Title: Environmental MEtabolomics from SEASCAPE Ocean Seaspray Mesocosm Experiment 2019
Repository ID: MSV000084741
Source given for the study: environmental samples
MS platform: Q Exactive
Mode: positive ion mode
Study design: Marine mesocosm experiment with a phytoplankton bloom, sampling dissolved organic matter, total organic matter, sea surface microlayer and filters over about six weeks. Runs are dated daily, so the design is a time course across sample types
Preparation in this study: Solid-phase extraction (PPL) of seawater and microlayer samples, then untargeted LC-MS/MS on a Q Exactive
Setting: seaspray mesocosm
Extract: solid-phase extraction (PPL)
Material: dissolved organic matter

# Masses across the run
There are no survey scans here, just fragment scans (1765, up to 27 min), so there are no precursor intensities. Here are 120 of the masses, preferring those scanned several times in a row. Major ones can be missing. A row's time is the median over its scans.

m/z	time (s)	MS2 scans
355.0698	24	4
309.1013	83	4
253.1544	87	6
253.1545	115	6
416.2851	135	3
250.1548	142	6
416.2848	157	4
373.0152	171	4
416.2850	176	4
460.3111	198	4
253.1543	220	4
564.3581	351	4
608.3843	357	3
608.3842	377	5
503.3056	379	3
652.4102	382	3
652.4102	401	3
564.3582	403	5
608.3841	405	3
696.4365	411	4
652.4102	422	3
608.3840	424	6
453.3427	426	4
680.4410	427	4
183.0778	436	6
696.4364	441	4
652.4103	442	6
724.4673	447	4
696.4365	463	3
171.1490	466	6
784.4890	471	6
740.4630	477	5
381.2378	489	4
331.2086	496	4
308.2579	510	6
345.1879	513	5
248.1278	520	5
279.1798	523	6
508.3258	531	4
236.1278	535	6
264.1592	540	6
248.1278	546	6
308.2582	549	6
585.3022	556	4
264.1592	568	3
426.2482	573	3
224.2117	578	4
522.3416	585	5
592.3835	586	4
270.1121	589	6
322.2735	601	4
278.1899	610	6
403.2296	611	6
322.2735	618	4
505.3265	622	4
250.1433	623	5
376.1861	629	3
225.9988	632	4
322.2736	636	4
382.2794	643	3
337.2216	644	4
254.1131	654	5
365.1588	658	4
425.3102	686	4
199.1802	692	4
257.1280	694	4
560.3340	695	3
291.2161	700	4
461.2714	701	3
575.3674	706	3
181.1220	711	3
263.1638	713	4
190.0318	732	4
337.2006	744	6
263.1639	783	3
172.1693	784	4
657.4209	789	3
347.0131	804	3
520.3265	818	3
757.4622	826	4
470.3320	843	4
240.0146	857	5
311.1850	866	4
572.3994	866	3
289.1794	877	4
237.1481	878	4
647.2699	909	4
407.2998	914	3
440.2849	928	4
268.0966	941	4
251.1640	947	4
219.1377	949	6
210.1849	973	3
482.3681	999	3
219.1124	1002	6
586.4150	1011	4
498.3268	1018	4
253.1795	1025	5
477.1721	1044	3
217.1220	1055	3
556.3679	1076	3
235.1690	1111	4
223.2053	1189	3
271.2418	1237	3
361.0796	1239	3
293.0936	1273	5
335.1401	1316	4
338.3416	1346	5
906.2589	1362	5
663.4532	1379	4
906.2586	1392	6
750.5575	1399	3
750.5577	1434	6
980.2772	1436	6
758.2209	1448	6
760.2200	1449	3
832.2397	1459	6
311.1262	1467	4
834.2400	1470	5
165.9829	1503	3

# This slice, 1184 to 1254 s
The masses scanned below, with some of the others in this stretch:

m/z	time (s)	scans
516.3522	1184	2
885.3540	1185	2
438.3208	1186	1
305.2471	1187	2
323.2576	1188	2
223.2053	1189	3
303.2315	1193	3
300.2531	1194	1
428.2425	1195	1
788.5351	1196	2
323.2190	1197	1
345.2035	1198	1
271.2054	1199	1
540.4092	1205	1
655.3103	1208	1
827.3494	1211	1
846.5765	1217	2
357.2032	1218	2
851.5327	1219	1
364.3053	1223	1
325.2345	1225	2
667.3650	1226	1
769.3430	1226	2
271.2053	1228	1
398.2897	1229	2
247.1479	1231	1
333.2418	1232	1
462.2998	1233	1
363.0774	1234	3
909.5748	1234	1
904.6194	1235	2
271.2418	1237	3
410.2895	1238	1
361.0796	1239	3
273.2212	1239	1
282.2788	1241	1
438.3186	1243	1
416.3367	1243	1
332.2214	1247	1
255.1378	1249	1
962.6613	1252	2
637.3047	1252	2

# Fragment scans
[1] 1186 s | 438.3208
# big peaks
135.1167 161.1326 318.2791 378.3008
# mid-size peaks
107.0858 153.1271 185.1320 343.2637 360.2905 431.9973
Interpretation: The ion is C25H44NO5+.
Annotated peaks: m/z 107.0858 C8H11+ | m/z 135.1167 C10H15+ | m/z 153.1271 C10H17O+ | m/z 161.1326 C12H17+ | m/z 185.1320 C14H17+ | m/z 318.2791 C21H36NO+ (loss of C4H8O4)

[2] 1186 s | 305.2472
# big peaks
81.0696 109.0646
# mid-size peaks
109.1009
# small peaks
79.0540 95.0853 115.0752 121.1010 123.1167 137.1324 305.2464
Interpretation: The ion is C20H33O2+.
Annotated peaks: m/z 79.0540 C6H7+ | m/z 81.0696 C6H9+ | m/z 95.0853 C7H11+ | m/z 109.0646 C7H9O+ (loss of C13H24O) | m/z 109.1009 C8H13+ (loss of C12H20O2) | m/z 115.0752 C6H11O2+ (loss of C14H22) | m/z 123.1167 C9H15+ (loss of C11H18O2) | m/z 137.1324 C10H17+ (loss of C10H16O2) | m/z 305.2464 C20H33O2+ (precursor)

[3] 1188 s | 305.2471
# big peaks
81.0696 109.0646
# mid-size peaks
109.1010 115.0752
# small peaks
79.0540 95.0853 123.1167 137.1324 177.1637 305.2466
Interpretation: The ion is C20H33O2+.
Annotated peaks: m/z 79.0540 C6H7+ | m/z 81.0696 C6H9+ | m/z 95.0853 C7H11+ | m/z 109.0646 C7H9O+ (loss of C13H24O) | m/z 109.1010 C8H13+ (loss of C12H20O2) | m/z 115.0752 C6H11O2+ (loss of C14H22) | m/z 123.1167 C9H15+ (loss of C11H18O2) | m/z 137.1324 C10H17+ (loss of C10H16O2) | m/z 177.1637 C13H21+ (loss of C7H12O2) | m/z 305.2466 C20H33O2+ (precursor)

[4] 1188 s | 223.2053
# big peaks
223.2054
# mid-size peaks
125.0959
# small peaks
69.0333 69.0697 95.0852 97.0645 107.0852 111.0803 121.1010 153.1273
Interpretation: C15H27O+; most likely C15H26O as [M+H]+. No structure assigned.
Annotated peaks: m/z 69.0333 C4H5O+ (loss of C11H22) | m/z 69.0697 C5H9+ (loss of C10H18O) | m/z 95.0852 C7H11+ (loss of C8H16O) | m/z 97.0645 C6H9O+ (loss of C9H18) | m/z 107.0852 C8H11+ (loss of C7H16O) | m/z 111.0803 C7H11O+ (loss of C8H16) | m/z 121.1010 C9H13+ (loss of C6H14O) | m/z 125.0959 C8H13O+ (loss of C7H14) | m/z 153.1273 C10H17O+ (loss of C5H10) | m/z 223.2054 C15H27O+ (precursor)
Candidates for C15H26O [M+H]+, with the chance of each: 3-heptyl-5,5-dimethylcyclohex-2-en-1-one, CCCCCCCC1=CC(=O)CC(C)(C)C1, p=0.43 | none of these, p=0.57

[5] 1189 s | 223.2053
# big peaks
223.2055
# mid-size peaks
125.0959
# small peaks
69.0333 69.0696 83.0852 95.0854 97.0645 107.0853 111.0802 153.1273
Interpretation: The ion is C15H27O+.
Annotated peaks: m/z 69.0333 C4H5O+ (loss of C11H22) | m/z 69.0696 C5H9+ (loss of C10H18O) | m/z 83.0852 C6H11+ (loss of C9H16O) | m/z 95.0854 C7H11+ (loss of C8H16O) | m/z 97.0645 C6H9O+ (loss of C9H18) | m/z 107.0853 C8H11+ (loss of C7H16O) | m/z 111.0802 C7H11O+ (loss of C8H16) | m/z 125.0959 C8H13O+ (loss of C7H14) | m/z 153.1273 C10H17O+ (loss of C5H10) | m/z 223.2055 C15H27O+ (precursor)

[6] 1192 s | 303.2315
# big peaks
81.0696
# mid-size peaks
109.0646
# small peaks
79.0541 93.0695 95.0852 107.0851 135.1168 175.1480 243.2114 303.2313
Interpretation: The ion is C20H31O2+.
Annotated peaks: m/z 79.0541 C6H7+ | m/z 81.0696 C6H9+ | m/z 109.0646 C7H9O+ (loss of C13H22O) | m/z 135.1168 C10H15+ (loss of C10H16O2) | m/z 303.2313 C20H31O2+ (precursor)

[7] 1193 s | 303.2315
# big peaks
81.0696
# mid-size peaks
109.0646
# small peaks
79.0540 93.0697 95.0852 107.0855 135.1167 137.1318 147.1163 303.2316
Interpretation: The ion is C20H31O2+.
Annotated peaks: m/z 79.0540 C6H7+ | m/z 81.0696 C6H9+ | m/z 93.0697 C7H9+ | m/z 109.0646 C7H9O+ (loss of C13H22O) | m/z 135.1167 C10H15+ (loss of C10H16O2) | m/z 303.2316 C20H31O2+ (precursor)

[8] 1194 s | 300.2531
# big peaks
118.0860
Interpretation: [M+H]+ of C17H33NO3; a weak lead is Val-C12:0, CCCCCCCCCCCC(=O)NC(C(=O)O)C(C)C or something close to it. Class: Carboxylic acids and derivatives.
Annotated peaks: m/z 118.0860 C5H12NO2+ (loss of C12H22O)
Candidates for C17H33NO3 [M+H]+, with the chance of each: Val-C12:0, CCCCCCCCCCCC(=O)NC(C(=O)O)C(C)C, p=0.22 | 2-(dodecanoylamino)pentanoic acid, CCCCCCCCCCCC(=O)NC(CCC)C(=O)O, p=0.04 | none of these, p=0.74

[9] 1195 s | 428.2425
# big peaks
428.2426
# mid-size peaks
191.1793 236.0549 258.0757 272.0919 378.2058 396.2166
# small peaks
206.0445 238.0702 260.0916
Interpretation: The ion is C25H34NO5+.
Annotated peaks: m/z 191.1793 C14H23+ | m/z 206.0445 C10H8NO4+ | m/z 236.0549 C11H10NO5+ (loss of C14H24) | m/z 238.0702 C11H12NO5+ (loss of C14H22) | m/z 258.0757 C14H12NO4+ (loss of C11H22O) | m/z 260.0916 C14H14NO4+ (loss of C11H20O) | m/z 272.0919 C15H14NO4+ (loss of C10H20O) | m/z 378.2058 C24H28NO3+ | m/z 396.2166 C24H30NO4+ (loss of CH4O) | m/z 428.2426 C25H34NO5+ (precursor)

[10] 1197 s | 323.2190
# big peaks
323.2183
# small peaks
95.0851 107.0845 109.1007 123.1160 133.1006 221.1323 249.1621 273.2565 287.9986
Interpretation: By mass alone: 109.1007 C8H13+, 95.0851 C7H11+.

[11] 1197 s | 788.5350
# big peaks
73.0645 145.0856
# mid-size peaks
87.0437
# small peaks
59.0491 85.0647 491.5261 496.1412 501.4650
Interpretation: By mass alone: 145.0856 C7H13O3+, 87.0437 C4H7O2+, 73.0645 C4H9O+.

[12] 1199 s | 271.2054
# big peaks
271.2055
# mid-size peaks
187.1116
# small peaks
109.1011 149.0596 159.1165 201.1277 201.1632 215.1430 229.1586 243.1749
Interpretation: The ion is C19H27O+.
Annotated peaks: m/z 109.1011 C8H13+ (loss of C11H14O) | m/z 159.1165 C12H15+ (loss of C7H12O) | m/z 187.1116 C13H15O+ (loss of C6H12) | m/z 201.1277 C14H17O+ (loss of C5H10) | m/z 201.1632 C15H21+ (loss of C4H6O) | m/z 215.1430 C15H19O+ (loss of C4H8) | m/z 229.1586 C16H21O+ (loss of C3H6) | m/z 271.2055 C19H27O+ (precursor)

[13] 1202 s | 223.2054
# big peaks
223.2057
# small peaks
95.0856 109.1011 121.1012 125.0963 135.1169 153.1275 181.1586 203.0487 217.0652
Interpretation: C15H27O+; most likely C15H26O as [M+H]+. No structure assigned.
Annotated peaks: m/z 95.0856 C7H11+ (loss of C8H16O) | m/z 109.1011 C8H13+ (loss of C7H14O) | m/z 121.1012 C9H13+ (loss of C6H14O) | m/z 125.0963 C8H13O+ (loss of C7H14) | m/z 135.1169 C10H15+ (loss of C5H12O) | m/z 153.1275 C10H17O+ (loss of C5H10) | m/z 181.1586 C12H21O+ (loss of C3H6) | m/z 223.2057 C15H27O+ (precursor)

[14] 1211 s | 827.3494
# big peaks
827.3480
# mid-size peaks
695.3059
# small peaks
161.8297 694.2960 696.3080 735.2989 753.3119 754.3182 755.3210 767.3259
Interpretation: Losses from the precursor: C5H8O4 to 695.3059.

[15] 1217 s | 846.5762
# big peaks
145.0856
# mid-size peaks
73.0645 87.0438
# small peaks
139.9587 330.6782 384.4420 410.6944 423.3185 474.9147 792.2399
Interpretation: By mass alone: 145.0856 C7H13O3+, 87.0438 C4H7O2+, 73.0645 C4H9O+.

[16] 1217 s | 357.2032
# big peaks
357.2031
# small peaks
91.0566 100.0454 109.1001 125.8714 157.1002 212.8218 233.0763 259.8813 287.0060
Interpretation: Ion formula probably C20H30NaO4+. A better scan would help confirm this.

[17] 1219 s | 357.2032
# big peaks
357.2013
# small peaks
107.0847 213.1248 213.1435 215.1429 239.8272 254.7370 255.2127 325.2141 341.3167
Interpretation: Ion formula probably C20H30NaO4+.

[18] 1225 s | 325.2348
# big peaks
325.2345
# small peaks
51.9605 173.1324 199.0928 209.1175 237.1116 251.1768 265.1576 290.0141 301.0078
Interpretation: Ion formula probably C17H34NaO4+. A better scan would help confirm this.

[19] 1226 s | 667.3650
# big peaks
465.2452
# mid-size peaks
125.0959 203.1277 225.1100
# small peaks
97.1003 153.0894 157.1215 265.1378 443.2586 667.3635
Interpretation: C33H56NaO12+; most likely C33H56O12 as [M+Na]+. No structure assigned.
Annotated peaks: m/z 97.1003 C7H13+ | m/z 125.0959 C8H13O+ | m/z 157.1215 C9H17O2+ | m/z 203.1277 C10H19O4+ | m/z 225.1100 C10H18NaO4+ | m/z 465.2452 C23H38NaO8+ | m/z 667.3635 C33H56NaO12+ (precursor)
Candidates for C33H56O12 [M+Na]+, with the chance of each: COC(=O)CCCCCCCC(=O)OCC(COC(=O)CCCCCCCC(=O)OC)OC(=O)CCCCCCCC(=O)OC (in silico), p=0.20 | none of these, p=0.80

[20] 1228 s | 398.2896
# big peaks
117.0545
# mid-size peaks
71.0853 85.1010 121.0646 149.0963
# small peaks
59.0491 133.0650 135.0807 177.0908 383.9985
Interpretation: C22H40NO5+; most likely C22H36O5 as [M+NH4]+. No structure assigned.
Annotated peaks: m/z 59.0491 C3H7O+ | m/z 71.0853 C5H11+ | m/z 85.1010 C6H13+ | m/z 117.0545 C5H9O3+ | m/z 121.0646 C8H9O+ | m/z 133.0650 C9H9O+ | m/z 135.0807 C9H11O+ | m/z 149.0963 C10H13O+ | m/z 177.0908 C11H13O2+

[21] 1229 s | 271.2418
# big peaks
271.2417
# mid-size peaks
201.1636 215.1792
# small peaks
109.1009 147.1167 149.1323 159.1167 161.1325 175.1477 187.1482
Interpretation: The ion is C20H31+.
Annotated peaks: m/z 109.1009 C8H13+ (loss of C12H18) | m/z 147.1167 C11H15+ (loss of C9H16) | m/z 149.1323 C11H17+ (loss of C9H14) | m/z 159.1167 C12H15+ (loss of C8H16) | m/z 161.1325 C12H17+ (loss of C8H14) | m/z 175.1477 C13H19+ (loss of C7H12) | m/z 187.1482 C14H19+ (loss of C6H12) | m/z 201.1636 C15H21+ (loss of C5H10) | m/z 215.1792 C16H23+ (loss of C4H8) | m/z 271.2417 C20H31+ (precursor)

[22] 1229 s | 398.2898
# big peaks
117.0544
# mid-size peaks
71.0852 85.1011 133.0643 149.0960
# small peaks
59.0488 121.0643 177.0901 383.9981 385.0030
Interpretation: C22H40NO5+; most likely C22H36O5 as [M+NH4]+. No structure assigned.
Annotated peaks: m/z 59.0488 C3H7O+ | m/z 71.0852 C5H11+ | m/z 85.1011 C6H13+ | m/z 117.0544 C5H9O3+ | m/z 121.0643 C8H9O+ | m/z 133.0643 C9H9O+ | m/z 149.0960 C10H13O+ | m/z 177.0901 C11H13O2+

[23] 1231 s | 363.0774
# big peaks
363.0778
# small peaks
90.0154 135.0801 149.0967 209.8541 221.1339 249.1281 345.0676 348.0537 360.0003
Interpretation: Losses from the precursor: H2O to 345.0676. By mass alone: 135.0801 C9H11O+.

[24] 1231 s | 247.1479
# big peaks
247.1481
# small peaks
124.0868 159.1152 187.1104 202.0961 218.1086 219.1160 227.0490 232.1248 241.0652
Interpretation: Ion formula probably C19H19+. May be an in-source fragment.

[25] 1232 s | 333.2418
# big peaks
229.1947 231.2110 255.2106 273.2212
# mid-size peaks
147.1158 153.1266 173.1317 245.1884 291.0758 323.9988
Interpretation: The ion is C21H33O3+.
Annotated peaks: m/z 147.1158 C11H15+ (loss of C10H18O3) | m/z 153.1266 C10H17O+ (loss of C11H16O2) | m/z 173.1317 C13H17+ (loss of C8H16O3) | m/z 229.1947 C17H25+ (loss of C4H8O3) | m/z 231.2110 C17H27+ (loss of C4H6O3) | m/z 255.2106 C19H27+ (loss of C2H6O3) | m/z 273.2212 C19H29O+ (loss of C2H4O2)
Candidates for C21H32O3 [M+H]+, with the chance of each: COC(=O)C1(C)CCCC2(C)C1CCC13CC(C)(CCC12)CC3=O, p=0.21 | COC(=O)C1(C)CCCC2(C)C3CCC(C)(C(C)=O)C=C3CCC12, p=0.11 | COC(=O)C1(C)CCCC2(C)C3CC(=O)C4(C)CCC3(CCC12)C4, p=0.05 | C=C1C2CCC3(CCC4C(C)(C(=O)OC)CCCC4(C)C3C2)C1O, p=0.05 | COC(=O)C1(C)CCCC2(C)C3CCC4CC3(C=C4CO)CCC12, p=0.05 | none of these, p=0.53

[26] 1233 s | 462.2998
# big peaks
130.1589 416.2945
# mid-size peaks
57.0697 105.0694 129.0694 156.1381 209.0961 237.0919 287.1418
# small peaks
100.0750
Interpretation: Ion formula probably C30H40NO3+.
Annotated peaks: m/z 57.0697 C4H9+ | m/z 100.0750 C5H10NO+ | m/z 105.0694 C8H9+ | m/z 129.0694 C10H9+ | m/z 130.1589 C8H20N+ | m/z 156.1381 C9H18NO+ | m/z 209.0961 C15H13O+ | m/z 287.1418 C21H19O+ (loss of C9H21NO2) | m/z 416.2945 C29H38NO+ (loss of CH2O2)

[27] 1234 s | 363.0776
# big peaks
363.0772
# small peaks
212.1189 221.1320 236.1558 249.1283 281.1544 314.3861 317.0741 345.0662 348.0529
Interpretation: Losses from the precursor: H2O to 345.0662.

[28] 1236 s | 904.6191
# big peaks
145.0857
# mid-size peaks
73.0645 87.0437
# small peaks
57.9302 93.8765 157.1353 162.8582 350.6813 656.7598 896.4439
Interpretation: By mass alone: 145.0857 C7H13O3+, 87.0437 C4H7O2+, 73.0645 C4H9O+.

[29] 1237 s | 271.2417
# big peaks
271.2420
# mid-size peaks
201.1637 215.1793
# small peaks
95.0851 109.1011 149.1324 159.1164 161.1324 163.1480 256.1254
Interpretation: The ion is C20H31+.
Annotated peaks: m/z 95.0851 C7H11+ (loss of C13H20) | m/z 109.1011 C8H13+ (loss of C12H18) | m/z 149.1324 C11H17+ (loss of C9H14) | m/z 159.1164 C12H15+ (loss of C8H16) | m/z 161.1324 C12H17+ (loss of C8H14) | m/z 163.1480 C12H19+ (loss of C8H12) | m/z 201.1637 C15H21+ (loss of C5H10) | m/z 215.1793 C16H23+ (loss of C4H8) | m/z 271.2420 C20H31+ (precursor)

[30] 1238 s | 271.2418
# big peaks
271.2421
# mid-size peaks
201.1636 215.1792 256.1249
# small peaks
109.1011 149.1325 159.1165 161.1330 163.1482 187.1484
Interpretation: The ion is C20H31+.
Annotated peaks: m/z 109.1011 C8H13+ (loss of C12H18) | m/z 149.1325 C11H17+ (loss of C9H14) | m/z 159.1165 C12H15+ (loss of C8H16) | m/z 161.1330 C12H17+ (loss of C8H14) | m/z 163.1482 C12H19+ (loss of C8H12) | m/z 187.1484 C14H19+ (loss of C6H12) | m/z 201.1636 C15H21+ (loss of C5H10) | m/z 215.1792 C16H23+ (loss of C4H8) | m/z 271.2421 C20H31+ (precursor)

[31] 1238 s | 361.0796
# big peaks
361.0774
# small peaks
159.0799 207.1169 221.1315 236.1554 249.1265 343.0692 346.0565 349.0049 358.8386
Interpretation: Losses from the precursor: H2O to 343.0692. Formula candidates: C19H22BrO2+ 0.49.

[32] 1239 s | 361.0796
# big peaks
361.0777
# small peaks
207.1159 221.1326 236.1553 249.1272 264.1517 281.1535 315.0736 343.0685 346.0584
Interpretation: Losses from the precursor: H2O to 343.0685, CH2O2 to 315.0736.

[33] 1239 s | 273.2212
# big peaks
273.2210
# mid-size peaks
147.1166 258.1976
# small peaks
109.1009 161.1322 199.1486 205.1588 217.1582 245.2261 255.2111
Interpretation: The ion is C19H29O+.
Annotated peaks: m/z 109.1009 C8H13+ (loss of C11H16O) | m/z 147.1166 C11H15+ (loss of C8H14O) | m/z 161.1322 C12H17+ (loss of C7H12O) | m/z 199.1486 C15H19+ (loss of C4H10O) | m/z 205.1588 C14H21O+ (loss of C5H8) | m/z 217.1582 C15H21O+ (loss of C4H8) | m/z 245.2261 C18H29+ (loss of CO) | m/z 255.2111 C19H27+ (loss of H2O) | m/z 258.1976 C18H26O+• | m/z 273.2210 C19H29O+ (precursor)

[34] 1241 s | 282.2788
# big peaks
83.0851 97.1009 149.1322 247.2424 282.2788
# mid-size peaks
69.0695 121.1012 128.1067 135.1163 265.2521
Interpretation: FA 18:1 amide, C18H35NO, [M+H]+ (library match).
Annotated peaks: m/z 69.0695 C5H9+ | m/z 83.0851 C6H11+ (loss of C12H25NO) | m/z 97.1009 C7H13+ (loss of C11H23NO) | m/z 121.1012 C9H13+ | m/z 128.1067 C7H14NO+ (loss of C11H22) | m/z 135.1163 C10H15+ | m/z 149.1322 C11H17+ | m/z 247.2424 C18H31+ (loss of H2O + NH3) | m/z 265.2521 C18H33O+ (loss of NH3) | m/z 282.2788 C18H36NO+ (precursor)

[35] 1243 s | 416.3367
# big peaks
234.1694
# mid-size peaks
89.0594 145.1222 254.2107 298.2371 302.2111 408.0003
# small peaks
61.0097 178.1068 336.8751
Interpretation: By mass alone: 145.1222 C8H17O2+, 89.0594 C4H9O2+. Possible markers: 89.0594 (polyethylene glycol unit).

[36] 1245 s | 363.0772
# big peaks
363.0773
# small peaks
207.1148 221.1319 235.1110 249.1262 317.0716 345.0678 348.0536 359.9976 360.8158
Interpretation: Losses from the precursor: CH2O2 to 317.0716. Formula candidates: C21H16O4P+ 0.28; C22H16ClO3+ 0.23.

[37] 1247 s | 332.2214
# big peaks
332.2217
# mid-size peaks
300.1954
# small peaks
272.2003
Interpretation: The ion is C20H30NO3+.
Annotated peaks: m/z 272.2003 C18H26NO+ (loss of C2H4O2) | m/z 300.1954 C19H26NO2+ (loss of CH4O) | m/z 332.2217 C20H30NO3+ (precursor)

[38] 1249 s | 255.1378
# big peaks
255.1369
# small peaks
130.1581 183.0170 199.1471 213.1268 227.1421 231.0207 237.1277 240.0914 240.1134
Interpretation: The ion is C17H19O2+. A better scan would help confirm this.
Annotated peaks: m/z 199.1471 C15H19+ (loss of C2O2) | m/z 213.1268 C15H17O+ (loss of C2H2O) | m/z 227.1421 C16H19O+ (loss of CO) | m/z 237.1277 C17H17O+ (loss of H2O) | m/z 240.1134 C16H16O2+• | m/z 255.1369 C17H19O2+ (precursor)

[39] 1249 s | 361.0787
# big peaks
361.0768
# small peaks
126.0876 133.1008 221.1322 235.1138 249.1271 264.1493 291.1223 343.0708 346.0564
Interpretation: By mass alone: 133.1008 C10H13+.

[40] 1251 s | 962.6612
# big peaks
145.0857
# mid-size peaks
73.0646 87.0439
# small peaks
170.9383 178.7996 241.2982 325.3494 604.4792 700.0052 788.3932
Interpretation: By mass alone: 145.0857 C7H13O3+, 87.0439 C4H7O2+, 73.0646 C4H9O+.

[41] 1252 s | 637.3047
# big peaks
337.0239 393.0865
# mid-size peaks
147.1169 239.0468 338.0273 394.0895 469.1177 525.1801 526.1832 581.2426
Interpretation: C33H51O8P2+; most likely C33H50O8P2 as [M+H]+. No structure assigned.
Annotated peaks: m/z 147.1169 C11H15+ | m/z 239.0468 C11H12O4P+ | m/z 337.0239 C11H15O8P2+ | m/z 393.0865 C15H23O8P2+ | m/z 469.1177 C21H27O8P2+ (loss of C12H24) | m/z 525.1801 C25H35O8P2+ (loss of C8H16) | m/z 581.2426 C29H43O8P2+ (loss of C4H8)
Candidates for C33H50O8P2 [M+H]+, with the chance of each: CC(C)(C)c1ccc(OP2(=O)OCC3(CO2)COP(=O)(Oc2ccc(C(C)(C)C)cc2C(C)(C)C)OC3)c(C(C)(C)C)c1, p=0.48 | none of these, p=0.52

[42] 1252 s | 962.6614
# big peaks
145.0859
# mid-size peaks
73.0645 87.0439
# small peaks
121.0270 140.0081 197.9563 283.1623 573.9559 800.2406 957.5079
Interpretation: By mass alone: 145.0859 C7H13O3+, 87.0439 C4H7O2+, 73.0645 C4H9O+.

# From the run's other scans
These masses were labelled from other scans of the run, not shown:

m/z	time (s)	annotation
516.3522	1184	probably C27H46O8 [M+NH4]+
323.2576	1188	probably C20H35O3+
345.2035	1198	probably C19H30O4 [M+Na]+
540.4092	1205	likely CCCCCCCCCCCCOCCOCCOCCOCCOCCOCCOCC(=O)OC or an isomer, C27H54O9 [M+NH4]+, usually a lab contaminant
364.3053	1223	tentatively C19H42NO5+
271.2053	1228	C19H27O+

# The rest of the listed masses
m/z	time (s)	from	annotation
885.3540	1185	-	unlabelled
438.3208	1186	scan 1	C25H44NO5+
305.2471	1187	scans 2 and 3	C20H33O2+
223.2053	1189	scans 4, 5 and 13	probably C15H26O [M+H]+
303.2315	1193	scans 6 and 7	C20H31O2+
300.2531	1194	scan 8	tentatively Val-C12:0 or an isomer, C17H33NO3 [M+H]+
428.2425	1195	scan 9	C25H34NO5+
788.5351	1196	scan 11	unlabelled
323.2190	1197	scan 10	unlabelled
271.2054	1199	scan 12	C19H27O+
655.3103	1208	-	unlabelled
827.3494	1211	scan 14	unlabelled
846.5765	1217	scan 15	unlabelled
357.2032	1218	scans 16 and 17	tentatively C20H30NaO4+
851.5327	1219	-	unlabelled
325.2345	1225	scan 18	tentatively C17H34NaO4+
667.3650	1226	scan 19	probably C33H56O12 [M+Na]+
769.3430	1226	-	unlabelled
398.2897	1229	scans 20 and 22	probably C22H36O5 [M+NH4]+
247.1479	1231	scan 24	tentatively C19H19+
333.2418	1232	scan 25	C21H33O3+
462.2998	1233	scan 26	tentatively C30H40NO3+
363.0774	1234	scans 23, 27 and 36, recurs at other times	unlabelled (perhaps background, or a peak's tail)
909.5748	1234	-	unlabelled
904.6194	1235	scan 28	unlabelled
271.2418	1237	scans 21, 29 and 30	C20H31+
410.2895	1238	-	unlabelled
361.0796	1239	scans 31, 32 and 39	unlabelled
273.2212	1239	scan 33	C19H29O+
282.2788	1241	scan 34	putatively FA 18:1 amide, C18H35NO [M+H]+, usually a lab contaminant
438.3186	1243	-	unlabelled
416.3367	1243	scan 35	unlabelled
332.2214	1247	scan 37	C20H30NO3+
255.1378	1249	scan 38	probably C17H19O2+
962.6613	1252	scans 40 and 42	unlabelled
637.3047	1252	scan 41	probably C33H50O8P2 [M+H]+